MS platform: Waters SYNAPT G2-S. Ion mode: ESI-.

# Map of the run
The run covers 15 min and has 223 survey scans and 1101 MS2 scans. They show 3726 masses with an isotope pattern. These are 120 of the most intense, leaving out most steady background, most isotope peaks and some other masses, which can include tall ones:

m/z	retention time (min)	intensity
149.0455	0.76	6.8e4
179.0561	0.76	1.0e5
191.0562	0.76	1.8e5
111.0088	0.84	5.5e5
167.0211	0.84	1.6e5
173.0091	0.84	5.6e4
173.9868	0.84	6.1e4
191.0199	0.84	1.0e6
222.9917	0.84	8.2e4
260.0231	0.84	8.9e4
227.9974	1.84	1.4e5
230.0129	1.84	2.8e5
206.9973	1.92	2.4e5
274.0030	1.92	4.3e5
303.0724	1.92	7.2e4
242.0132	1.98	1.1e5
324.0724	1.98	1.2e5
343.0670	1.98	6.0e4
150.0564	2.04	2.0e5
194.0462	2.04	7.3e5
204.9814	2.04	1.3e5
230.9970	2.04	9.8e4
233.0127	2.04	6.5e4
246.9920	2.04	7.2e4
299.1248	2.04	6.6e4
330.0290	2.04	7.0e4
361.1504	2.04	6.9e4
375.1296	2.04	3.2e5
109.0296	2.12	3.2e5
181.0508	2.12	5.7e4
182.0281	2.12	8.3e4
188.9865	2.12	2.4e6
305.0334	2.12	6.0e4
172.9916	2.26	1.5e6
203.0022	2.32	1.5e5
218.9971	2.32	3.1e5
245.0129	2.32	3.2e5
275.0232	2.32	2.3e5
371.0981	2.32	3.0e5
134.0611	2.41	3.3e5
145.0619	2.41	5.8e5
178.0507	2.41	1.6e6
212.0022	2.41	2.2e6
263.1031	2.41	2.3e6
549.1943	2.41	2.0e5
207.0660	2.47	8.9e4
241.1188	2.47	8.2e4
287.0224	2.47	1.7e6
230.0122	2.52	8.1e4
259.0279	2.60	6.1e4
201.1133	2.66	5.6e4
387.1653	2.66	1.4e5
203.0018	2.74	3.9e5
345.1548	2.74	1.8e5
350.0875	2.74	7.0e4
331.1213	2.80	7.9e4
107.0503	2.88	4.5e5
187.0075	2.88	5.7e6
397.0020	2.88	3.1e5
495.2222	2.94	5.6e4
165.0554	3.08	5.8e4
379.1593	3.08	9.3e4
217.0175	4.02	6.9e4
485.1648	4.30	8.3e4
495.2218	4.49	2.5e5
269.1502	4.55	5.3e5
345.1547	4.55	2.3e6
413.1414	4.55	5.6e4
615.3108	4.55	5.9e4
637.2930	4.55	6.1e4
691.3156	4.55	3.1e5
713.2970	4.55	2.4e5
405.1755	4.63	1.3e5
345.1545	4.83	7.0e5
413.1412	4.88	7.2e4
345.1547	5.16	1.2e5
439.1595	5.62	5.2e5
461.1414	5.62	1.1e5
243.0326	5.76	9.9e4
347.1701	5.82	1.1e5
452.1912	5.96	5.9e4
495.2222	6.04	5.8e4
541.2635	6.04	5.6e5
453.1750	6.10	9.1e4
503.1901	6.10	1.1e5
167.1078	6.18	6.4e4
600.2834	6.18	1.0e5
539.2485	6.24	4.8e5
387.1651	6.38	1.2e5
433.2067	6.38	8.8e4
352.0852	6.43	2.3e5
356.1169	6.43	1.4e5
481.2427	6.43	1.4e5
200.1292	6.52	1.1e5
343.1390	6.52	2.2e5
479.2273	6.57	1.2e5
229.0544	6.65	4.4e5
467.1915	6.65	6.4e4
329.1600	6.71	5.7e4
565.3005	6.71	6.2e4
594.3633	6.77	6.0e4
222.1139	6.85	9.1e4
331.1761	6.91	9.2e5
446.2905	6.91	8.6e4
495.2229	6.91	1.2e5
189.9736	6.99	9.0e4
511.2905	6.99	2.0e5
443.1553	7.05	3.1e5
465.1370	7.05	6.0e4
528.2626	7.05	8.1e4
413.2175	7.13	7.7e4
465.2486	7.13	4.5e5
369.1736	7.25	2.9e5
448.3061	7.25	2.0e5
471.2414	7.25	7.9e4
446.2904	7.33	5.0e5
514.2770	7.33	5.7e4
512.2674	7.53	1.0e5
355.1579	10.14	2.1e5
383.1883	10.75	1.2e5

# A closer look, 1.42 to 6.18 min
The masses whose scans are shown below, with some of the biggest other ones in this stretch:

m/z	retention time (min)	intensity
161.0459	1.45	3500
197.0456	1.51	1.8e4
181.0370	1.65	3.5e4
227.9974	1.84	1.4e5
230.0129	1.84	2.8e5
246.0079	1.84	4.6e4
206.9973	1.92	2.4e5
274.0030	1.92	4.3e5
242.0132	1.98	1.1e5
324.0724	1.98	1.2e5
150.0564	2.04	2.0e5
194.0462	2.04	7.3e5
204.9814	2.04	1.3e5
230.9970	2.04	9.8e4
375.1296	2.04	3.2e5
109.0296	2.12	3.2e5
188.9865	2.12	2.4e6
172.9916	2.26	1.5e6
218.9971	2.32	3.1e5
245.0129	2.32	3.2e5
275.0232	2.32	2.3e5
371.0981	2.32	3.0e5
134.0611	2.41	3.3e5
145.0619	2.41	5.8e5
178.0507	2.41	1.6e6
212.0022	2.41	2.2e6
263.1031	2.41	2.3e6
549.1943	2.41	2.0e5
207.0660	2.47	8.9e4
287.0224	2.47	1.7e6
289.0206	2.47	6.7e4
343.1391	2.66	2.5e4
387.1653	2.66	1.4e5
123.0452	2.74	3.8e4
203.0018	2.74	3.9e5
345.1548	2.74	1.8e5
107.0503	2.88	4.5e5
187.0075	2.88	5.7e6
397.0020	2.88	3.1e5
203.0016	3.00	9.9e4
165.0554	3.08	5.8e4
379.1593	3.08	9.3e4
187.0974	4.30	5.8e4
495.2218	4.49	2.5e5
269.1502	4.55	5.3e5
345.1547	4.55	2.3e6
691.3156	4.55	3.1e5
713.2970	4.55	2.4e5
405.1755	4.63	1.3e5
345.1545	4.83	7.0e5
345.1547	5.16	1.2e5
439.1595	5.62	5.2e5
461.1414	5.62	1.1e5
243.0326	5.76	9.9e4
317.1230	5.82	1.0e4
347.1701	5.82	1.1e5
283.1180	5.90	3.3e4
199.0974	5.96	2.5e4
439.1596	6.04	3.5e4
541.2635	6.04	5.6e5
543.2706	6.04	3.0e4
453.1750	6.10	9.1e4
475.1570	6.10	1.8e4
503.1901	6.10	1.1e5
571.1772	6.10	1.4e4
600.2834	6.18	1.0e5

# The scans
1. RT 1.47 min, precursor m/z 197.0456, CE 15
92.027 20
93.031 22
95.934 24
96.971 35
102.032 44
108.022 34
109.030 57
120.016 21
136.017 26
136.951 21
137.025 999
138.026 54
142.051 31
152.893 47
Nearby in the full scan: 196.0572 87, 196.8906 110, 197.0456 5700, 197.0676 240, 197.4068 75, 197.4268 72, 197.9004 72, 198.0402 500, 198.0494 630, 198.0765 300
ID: The ion is C9H9O5-.
Peak formulas, by exact mass:
  137.025 C7H5O3- loss of C2H4O2
  109.030 C6H5O2- loss of C3H4O3

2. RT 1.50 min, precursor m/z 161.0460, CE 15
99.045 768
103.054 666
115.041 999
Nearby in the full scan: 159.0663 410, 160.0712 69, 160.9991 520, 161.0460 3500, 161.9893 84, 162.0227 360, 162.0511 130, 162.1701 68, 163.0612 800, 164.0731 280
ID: The ion is C6H9O5-.
Peak formulas, by exact mass:
  115.041 C5H7O3- loss of CH2O2
  99.045 C5H7O2- loss of CH2O3

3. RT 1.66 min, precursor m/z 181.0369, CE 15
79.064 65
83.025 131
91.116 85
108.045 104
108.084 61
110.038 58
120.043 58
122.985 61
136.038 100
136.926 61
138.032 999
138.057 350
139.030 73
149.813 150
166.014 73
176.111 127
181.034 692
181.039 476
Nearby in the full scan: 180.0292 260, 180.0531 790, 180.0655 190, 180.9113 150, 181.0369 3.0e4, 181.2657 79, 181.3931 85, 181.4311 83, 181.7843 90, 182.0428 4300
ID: Likely formula C6H6N4O3 ([M-H]-, ion C6H5N4O3-).
Peak formulas, by exact mass:
  181.039 C6H5N4O3- (precursor)
  138.032 C5H4N3O2- loss of HNCO
  83.025 C3H3N2O- loss of C3H2N2O2
Chance of each structure for C6H6N4O3 [M-H]-:
  0.24 1-methyluric acid, Cn1c(=O)[nH]c2[nH]c(=O)[nH]c2c1=O
  0.10 3-methyluric acid, Cn1c(=O)[nH]c(=O)c2[nH]c(=O)[nH]c21
  0.06 7-Methyluric acid, Cn1c(=O)[nH]c2[nH]c(=O)[nH]c(=O)c21
  0.60 none of these

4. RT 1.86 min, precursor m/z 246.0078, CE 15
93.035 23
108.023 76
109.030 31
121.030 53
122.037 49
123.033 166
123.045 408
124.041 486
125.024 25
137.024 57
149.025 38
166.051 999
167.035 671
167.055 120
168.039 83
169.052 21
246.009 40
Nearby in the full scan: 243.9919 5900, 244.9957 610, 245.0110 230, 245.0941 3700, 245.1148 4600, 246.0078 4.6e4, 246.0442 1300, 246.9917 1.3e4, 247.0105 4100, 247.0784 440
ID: Likely formula C8H9NO6S ([M-H]-, ion C8H8NO6S-). Class: Organic sulfuric acids and derivatives.
Peak formulas, by exact mass:
  246.009 C8H8NO6S- (precursor)
  167.035 C8H7O4- loss of HNO2S
  166.051 C8H8NO3- loss of SO3
  137.024 C7H5O3- loss of CH3NO3S
  124.041 C6H6NO2- loss of C2H2O4S
  123.045 C7H7O2- loss of CHNO4S
  121.030 C7H5O2- loss of CH3NO4S

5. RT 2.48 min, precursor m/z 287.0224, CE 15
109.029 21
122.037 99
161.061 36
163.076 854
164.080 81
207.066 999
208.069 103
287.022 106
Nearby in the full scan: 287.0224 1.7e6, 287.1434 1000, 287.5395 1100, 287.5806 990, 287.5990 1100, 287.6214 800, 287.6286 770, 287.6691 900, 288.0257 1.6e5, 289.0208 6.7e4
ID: The ion is C11H11O7S-.
Peak formulas, by exact mass:
  287.022 C11H11O7S- (precursor)
  207.066 C11H11O4- loss of SO3
  163.076 C10H11O2- loss of CO5S

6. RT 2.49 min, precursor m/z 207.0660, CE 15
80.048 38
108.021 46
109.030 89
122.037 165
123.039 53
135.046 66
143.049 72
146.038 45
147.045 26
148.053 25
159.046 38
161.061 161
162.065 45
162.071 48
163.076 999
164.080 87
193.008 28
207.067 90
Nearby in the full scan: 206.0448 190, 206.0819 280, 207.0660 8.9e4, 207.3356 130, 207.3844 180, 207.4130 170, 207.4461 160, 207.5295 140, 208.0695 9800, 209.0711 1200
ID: Elutes with scan 5, whose fragments include this mass, so it may be a piece formed before the scan. Without that clue: The ion is C11H11O4-. May be an in-source fragment.
Peak formulas, by exact mass:
  207.067 C11H11O4- (precursor)
  163.076 C10H11O2- loss of CO2
  161.061 C10H9O2- loss of CH2O2
  143.049 C10H7O- loss of CH2O2 + H2O
  135.046 C8H7O2- loss of C3H4O2
  109.030 C6H5O2- loss of C5H6O2

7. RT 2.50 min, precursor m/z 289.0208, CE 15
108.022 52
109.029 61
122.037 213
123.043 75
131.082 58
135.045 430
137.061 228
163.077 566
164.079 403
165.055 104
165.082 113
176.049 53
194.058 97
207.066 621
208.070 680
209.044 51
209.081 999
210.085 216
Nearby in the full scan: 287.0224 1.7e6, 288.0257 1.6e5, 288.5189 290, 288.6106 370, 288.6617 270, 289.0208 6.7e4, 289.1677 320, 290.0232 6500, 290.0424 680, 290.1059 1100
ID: Ion formula probably C11H11O7S-. The selected precursor is its M+2 isotope peak.

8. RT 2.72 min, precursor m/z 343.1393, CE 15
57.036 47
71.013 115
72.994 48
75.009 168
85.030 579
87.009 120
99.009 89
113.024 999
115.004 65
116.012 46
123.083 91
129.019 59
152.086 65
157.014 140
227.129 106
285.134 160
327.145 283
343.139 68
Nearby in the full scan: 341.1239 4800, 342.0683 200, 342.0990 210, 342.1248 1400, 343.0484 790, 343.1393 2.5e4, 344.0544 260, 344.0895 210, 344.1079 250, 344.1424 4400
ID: Likely formula C16H24O8 ([M-H]-, ion C16H23O8-).
Peak formulas, by exact mass:
  343.139 C16H23O8- (precursor)
  285.134 C14H21O6- loss of C2H2O2
  227.129 C12H19O4- loss of C4H4O4
  157.014 C6H5O5- loss of C10H18O3
  129.019 C5H5O4-
  123.083 C8H11O-
  115.004 C4H3O4-
  113.024 C5H5O3-
  99.009 C4H3O3-
  87.009 C3H3O3-
  85.030 C4H5O2-
  75.009 C2H3O3-
  72.994 C2HO3-
  71.013 C3H3O2-
  57.036 C3H5O-

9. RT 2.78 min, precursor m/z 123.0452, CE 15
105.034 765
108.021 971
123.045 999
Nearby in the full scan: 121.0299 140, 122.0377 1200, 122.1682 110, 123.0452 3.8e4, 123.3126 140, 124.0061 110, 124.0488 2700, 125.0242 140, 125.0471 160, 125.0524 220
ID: The ion is C7H7O2-.
Peak formulas, by exact mass:
  123.045 C7H7O2- (precursor)
  105.034 C7H5O- loss of H2O
Chance of each structure for C7H8O2 [M-H]-:
  0.07 Methylhydroquinone, Cc1cc(O)ccc1O
  0.05 4-Methylcatechol, Cc1ccc(O)c(O)c1
  0.05 4-Methoxyphenol, COc1ccc(O)cc1
  0.83 none of these

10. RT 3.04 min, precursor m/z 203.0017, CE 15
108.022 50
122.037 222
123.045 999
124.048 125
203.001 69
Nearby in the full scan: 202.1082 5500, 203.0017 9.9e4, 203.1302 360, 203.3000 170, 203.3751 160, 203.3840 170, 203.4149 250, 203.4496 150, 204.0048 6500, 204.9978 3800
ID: Likely formula C7H8O5S ([M-H]-, ion C7H7O5S-). Class: Organic sulfuric acids and derivatives.
Peak formulas, by exact mass:
  203.001 C7H7O5S- (precursor)
  123.045 C7H7O2- loss of SO3
Chance of each structure for C7H8O5S [M-H]-:
  0.26 2-Methoxyphenol sulfate, COc1ccccc1OS(=O)(=O)O
  0.07 3-Methoxyphenol sulfate, COc1cccc(OS(=O)(=O)O)c1
  0.67 none of these

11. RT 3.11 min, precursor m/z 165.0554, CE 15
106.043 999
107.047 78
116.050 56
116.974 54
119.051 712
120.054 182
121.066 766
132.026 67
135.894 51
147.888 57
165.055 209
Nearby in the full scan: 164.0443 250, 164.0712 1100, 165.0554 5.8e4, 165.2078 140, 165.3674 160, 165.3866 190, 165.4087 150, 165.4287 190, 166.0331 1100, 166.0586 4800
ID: The ion is C9H9O3-.
Peak formulas, by exact mass:
  165.055 C9H9O3- (precursor)
  121.066 C8H9O- loss of CO2
  119.051 C8H7O- loss of CH2O2

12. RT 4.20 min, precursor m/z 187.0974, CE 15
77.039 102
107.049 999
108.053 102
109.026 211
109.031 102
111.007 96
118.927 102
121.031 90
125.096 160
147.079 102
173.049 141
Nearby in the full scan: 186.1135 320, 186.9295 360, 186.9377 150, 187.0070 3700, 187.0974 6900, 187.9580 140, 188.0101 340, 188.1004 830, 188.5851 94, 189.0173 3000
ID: Likely formula C9H16O4 ([M-H]-, ion C9H15O4-).
Peak formulas, by exact mass:
  125.096 C8H13O- loss of CH2O3
  121.031 C7H5O2-
  107.049 C7H7O-
  77.039 C6H5-

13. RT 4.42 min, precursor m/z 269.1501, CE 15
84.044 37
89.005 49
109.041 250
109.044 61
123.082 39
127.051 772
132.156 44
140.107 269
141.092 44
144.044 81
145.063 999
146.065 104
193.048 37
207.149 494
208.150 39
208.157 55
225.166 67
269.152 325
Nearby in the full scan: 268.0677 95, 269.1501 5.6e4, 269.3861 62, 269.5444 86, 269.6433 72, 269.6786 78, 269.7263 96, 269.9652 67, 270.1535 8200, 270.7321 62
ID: The ion is C13H21N2O4-. Class: Carboxylic acids and derivatives.
Peak formulas, by exact mass:
  269.152 C13H21N2O4- (precursor)
  207.149 C12H19N2O- loss of CH2O3
  145.063 C5H9N2O3- loss of C8H12O
  144.044 C9H6NO-
  141.092 C8H13O2- loss of C5H8N2O2
  140.107 C8H14NO- loss of C5H7NO3
  127.051 C5H7N2O2- loss of C8H14O2
  109.041 C5H5N2O- loss of C8H16O3

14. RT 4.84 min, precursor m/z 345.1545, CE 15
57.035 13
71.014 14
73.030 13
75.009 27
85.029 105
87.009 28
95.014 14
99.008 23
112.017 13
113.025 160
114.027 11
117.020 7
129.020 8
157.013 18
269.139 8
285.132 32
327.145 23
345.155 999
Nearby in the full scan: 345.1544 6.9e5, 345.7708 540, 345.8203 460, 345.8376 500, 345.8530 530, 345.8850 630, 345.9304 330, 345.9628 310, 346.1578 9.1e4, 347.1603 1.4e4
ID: The ion is C16H25O8-.
Peak formulas, by exact mass:
  345.155 C16H25O8- (precursor)
  327.145 C16H23O7- loss of H2O
  285.132 C14H21O6- loss of C2H4O2
  269.139 C14H21O5- loss of C2H4O3
  157.013 C6H5O5- loss of C10H20O3
  129.020 C5H5O4-
  117.020 C4H5O4-
  113.025 C5H5O3-
  99.008 C4H3O3-
  95.014 C5H3O2-
  87.009 C3H3O3-
  85.029 C4H5O2-
  75.009 C2H3O3-
  73.030 C3H5O2-
  71.014 C3H3O2-
  57.035 C3H5O-

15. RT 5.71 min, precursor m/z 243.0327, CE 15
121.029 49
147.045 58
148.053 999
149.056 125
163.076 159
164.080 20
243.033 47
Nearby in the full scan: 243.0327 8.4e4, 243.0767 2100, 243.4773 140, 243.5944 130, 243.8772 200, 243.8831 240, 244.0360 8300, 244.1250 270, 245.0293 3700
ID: The ion is C10H11O5S-. Class: Organic sulfuric acids and derivatives.
Peak formulas, by exact mass:
  243.033 C10H11O5S- (precursor)
  163.076 C10H11O2- loss of SO3
  147.045 C9H7O2- loss of CH4O3S
  121.029 C7H5O2- loss of C3H6O3S

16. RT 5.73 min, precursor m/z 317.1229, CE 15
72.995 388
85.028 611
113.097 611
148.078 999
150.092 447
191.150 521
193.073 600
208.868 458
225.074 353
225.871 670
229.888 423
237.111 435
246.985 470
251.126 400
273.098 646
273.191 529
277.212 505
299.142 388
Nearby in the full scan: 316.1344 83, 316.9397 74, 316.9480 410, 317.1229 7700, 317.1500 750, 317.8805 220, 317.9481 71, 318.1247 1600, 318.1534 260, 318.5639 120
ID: No formula scored well. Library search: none.

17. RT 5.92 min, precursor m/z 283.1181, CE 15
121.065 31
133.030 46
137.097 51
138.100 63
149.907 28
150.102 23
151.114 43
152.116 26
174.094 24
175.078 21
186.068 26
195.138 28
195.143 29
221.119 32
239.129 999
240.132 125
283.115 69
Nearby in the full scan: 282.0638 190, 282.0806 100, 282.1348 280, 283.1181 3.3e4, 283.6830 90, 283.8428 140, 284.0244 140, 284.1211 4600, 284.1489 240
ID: Likely formula C14H20O6 ([M-H]-, ion C14H19O6-).
Peak formulas, by exact mass:
  239.129 C13H19O4- loss of CO2
  151.114 C10H15O- loss of C4H4O5
  137.097 C9H13O- loss of C5H6O5
  133.030 C8H5O2- loss of C6H14O4
Chance of each structure for C14H20O6 [M-H]-:
  0.18 Cc1c(CCCC(C)O)oc(CCC(=O)O)c1C(=O)O
  0.05 CC1OC1C1(C(=O)O)CCCCC1(C(=O)O)C1OC1C
  0.77 none of these

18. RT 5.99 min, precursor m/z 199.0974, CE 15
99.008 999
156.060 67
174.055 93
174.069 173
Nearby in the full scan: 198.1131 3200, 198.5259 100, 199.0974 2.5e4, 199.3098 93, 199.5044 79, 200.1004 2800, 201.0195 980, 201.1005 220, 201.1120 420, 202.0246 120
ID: The ion is C10H15O4-.
Peak formulas, by exact mass:
  99.008 C4H3O3- loss of C6H12O

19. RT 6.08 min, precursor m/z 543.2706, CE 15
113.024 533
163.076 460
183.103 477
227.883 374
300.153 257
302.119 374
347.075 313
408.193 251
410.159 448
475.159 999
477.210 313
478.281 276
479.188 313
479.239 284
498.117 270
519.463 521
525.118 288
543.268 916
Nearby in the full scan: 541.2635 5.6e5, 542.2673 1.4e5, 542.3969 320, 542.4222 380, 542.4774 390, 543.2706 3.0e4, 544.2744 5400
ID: No formula scored well. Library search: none.

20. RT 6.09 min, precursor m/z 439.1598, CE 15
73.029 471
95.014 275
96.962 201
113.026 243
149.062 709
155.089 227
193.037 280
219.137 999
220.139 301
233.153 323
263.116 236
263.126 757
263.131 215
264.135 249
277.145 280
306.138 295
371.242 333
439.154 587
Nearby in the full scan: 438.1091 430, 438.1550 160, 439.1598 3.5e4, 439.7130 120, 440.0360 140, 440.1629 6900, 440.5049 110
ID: Mass differences fit C6H8O6 to 263.126. No formula scored well. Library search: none.

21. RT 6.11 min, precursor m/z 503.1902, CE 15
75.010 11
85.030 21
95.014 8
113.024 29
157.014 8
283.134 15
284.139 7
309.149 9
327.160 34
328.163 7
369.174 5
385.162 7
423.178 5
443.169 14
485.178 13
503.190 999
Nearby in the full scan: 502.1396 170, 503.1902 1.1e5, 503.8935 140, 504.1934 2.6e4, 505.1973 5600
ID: Ion formula probably C26H31O10-.
Peak formulas, by exact mass:
  503.190 C26H31O10- (precursor)
  485.178 C26H29O9- loss of H2O
  443.169 C24H27O8- loss of C2H4O2
  327.160 C20H23O4- loss of C6H8O6
  309.149 C20H21O3- loss of C6H10O7
  283.134 C18H19O3-
  157.014 C6H5O5-
  113.024 C5H5O3-
  95.014 C5H3O2-
  85.030 C4H5O2-
  75.010 C2H3O3-

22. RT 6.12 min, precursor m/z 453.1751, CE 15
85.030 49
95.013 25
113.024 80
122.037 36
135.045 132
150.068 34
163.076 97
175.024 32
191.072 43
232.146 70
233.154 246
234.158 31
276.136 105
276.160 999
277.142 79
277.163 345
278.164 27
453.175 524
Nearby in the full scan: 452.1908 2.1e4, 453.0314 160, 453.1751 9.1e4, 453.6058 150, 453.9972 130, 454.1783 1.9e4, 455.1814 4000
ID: Reads as metal adduct ion.

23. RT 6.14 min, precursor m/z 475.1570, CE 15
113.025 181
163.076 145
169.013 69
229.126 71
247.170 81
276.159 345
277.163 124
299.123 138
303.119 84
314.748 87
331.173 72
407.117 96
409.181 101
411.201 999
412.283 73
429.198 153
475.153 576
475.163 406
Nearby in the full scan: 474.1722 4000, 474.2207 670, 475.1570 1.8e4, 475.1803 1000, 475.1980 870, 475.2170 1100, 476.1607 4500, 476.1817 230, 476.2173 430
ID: Ion formula probably C22H28NaO10-. Another ion of the same compound would help confirm this.

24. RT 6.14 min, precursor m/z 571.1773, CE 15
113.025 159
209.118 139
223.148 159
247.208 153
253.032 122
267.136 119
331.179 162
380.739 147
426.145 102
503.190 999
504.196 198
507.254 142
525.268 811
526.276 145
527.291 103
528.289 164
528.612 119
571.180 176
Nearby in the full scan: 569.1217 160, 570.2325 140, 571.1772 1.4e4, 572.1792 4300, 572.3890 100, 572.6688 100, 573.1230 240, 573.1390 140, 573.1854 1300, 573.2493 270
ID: No formula scored well. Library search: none.

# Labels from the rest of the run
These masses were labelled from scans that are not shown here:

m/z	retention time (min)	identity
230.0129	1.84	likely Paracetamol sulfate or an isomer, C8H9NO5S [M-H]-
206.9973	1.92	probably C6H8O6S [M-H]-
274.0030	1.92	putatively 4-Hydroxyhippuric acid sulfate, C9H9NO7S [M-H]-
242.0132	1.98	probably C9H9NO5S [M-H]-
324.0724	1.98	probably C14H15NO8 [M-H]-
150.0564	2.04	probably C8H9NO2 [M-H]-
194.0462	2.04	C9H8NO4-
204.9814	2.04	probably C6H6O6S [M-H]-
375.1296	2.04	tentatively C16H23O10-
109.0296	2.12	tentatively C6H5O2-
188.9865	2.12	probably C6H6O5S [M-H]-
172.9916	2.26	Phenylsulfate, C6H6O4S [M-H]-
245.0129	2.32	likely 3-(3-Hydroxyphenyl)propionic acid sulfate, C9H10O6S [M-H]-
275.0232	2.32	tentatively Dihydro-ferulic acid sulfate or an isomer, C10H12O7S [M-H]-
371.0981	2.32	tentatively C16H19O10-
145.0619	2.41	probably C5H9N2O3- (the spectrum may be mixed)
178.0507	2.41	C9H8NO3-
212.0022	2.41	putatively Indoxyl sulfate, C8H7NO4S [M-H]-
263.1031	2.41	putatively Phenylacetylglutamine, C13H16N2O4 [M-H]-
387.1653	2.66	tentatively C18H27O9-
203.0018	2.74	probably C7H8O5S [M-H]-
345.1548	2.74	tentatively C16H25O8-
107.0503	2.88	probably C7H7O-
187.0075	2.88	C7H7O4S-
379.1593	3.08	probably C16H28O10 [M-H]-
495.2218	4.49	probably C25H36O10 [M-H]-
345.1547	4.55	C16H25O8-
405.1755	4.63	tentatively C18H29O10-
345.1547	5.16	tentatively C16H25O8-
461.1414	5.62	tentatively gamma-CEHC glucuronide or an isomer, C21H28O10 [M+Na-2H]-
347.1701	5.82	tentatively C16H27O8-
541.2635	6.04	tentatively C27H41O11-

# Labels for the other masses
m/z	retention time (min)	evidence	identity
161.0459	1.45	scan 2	C6H9O5-
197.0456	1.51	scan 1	C9H9O5-
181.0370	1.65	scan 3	probably C6H6N4O3 [M-H]-
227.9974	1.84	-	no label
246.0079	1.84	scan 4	probably C8H9NO6S [M-H]-
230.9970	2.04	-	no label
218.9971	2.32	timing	probably [M+HCOO]- of the molecule that gives 172.9916 (Phenylsulfate)
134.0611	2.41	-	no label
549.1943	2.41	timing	probably [2M+Na-2H]- of the molecule that gives 263.1031 (putatively Phenylacetylglutamine)
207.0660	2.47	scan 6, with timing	C11H11O4-, probably an in-source fragment of the molecule that gives 287.0224 (C11H11O7S-)
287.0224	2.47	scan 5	C11H11O7S-
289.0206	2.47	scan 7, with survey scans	probably an isotope peak of 287.0224
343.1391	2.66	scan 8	probably C16H24O8 [M-H]-
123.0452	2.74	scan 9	C7H7O2-
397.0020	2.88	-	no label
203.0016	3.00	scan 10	probably C7H8O5S [M-H]-
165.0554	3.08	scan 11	C9H9O3-
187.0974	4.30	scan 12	probably C9H16O4 [M-H]-
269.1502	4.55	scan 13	C13H21N2O4-
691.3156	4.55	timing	probably [2M-H]- of the molecule that gives 345.1547 (C16H26O8)
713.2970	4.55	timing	probably [2M+Na-2H]- of the molecule that gives 345.1547 (C16H26O8)
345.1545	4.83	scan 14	C16H25O8-
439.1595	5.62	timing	probably [M-H]- of the molecule that gives 461.1414 (tentatively gamma-CEHC glucuronide or an isomer)
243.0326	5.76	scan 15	C10H11O5S-
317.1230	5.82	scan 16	no label
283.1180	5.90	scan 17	probably C14H20O6 [M-H]-
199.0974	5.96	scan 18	C10H15O4-
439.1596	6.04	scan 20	no label
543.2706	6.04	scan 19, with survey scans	probably an isotope peak of 541.2635
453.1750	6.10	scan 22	probably a metal adduct ion
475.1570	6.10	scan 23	tentatively C22H28NaO10-
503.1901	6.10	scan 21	tentatively C26H31O10-
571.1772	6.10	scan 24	no label
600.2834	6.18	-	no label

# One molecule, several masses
- At 2.26 min, 2 masses probably come from one molecule, Phenylsulfate (C6H6O4S): 172.9916 [M-H]- and 218.9971 [M+HCOO]-.
- At 2.41 min, 2 masses probably come from one molecule, putatively Phenylacetylglutamine (C13H16N2O4): 263.1031 [M-H]- and 549.1943 [2M+Na-2H]-.
- At 4.55 min, 3 masses probably come from one molecule, C16H26O8: 345.1547 [M-H]-, 691.3156 [2M-H]- and 713.2970 [2M+Na-2H]-.
- At 5.62 min, 2 masses probably come from one molecule, tentatively gamma-CEHC glucuronide or an isomer (C21H28O10): 461.1414 [M+Na-2H]- and 439.1595 [M-H]-.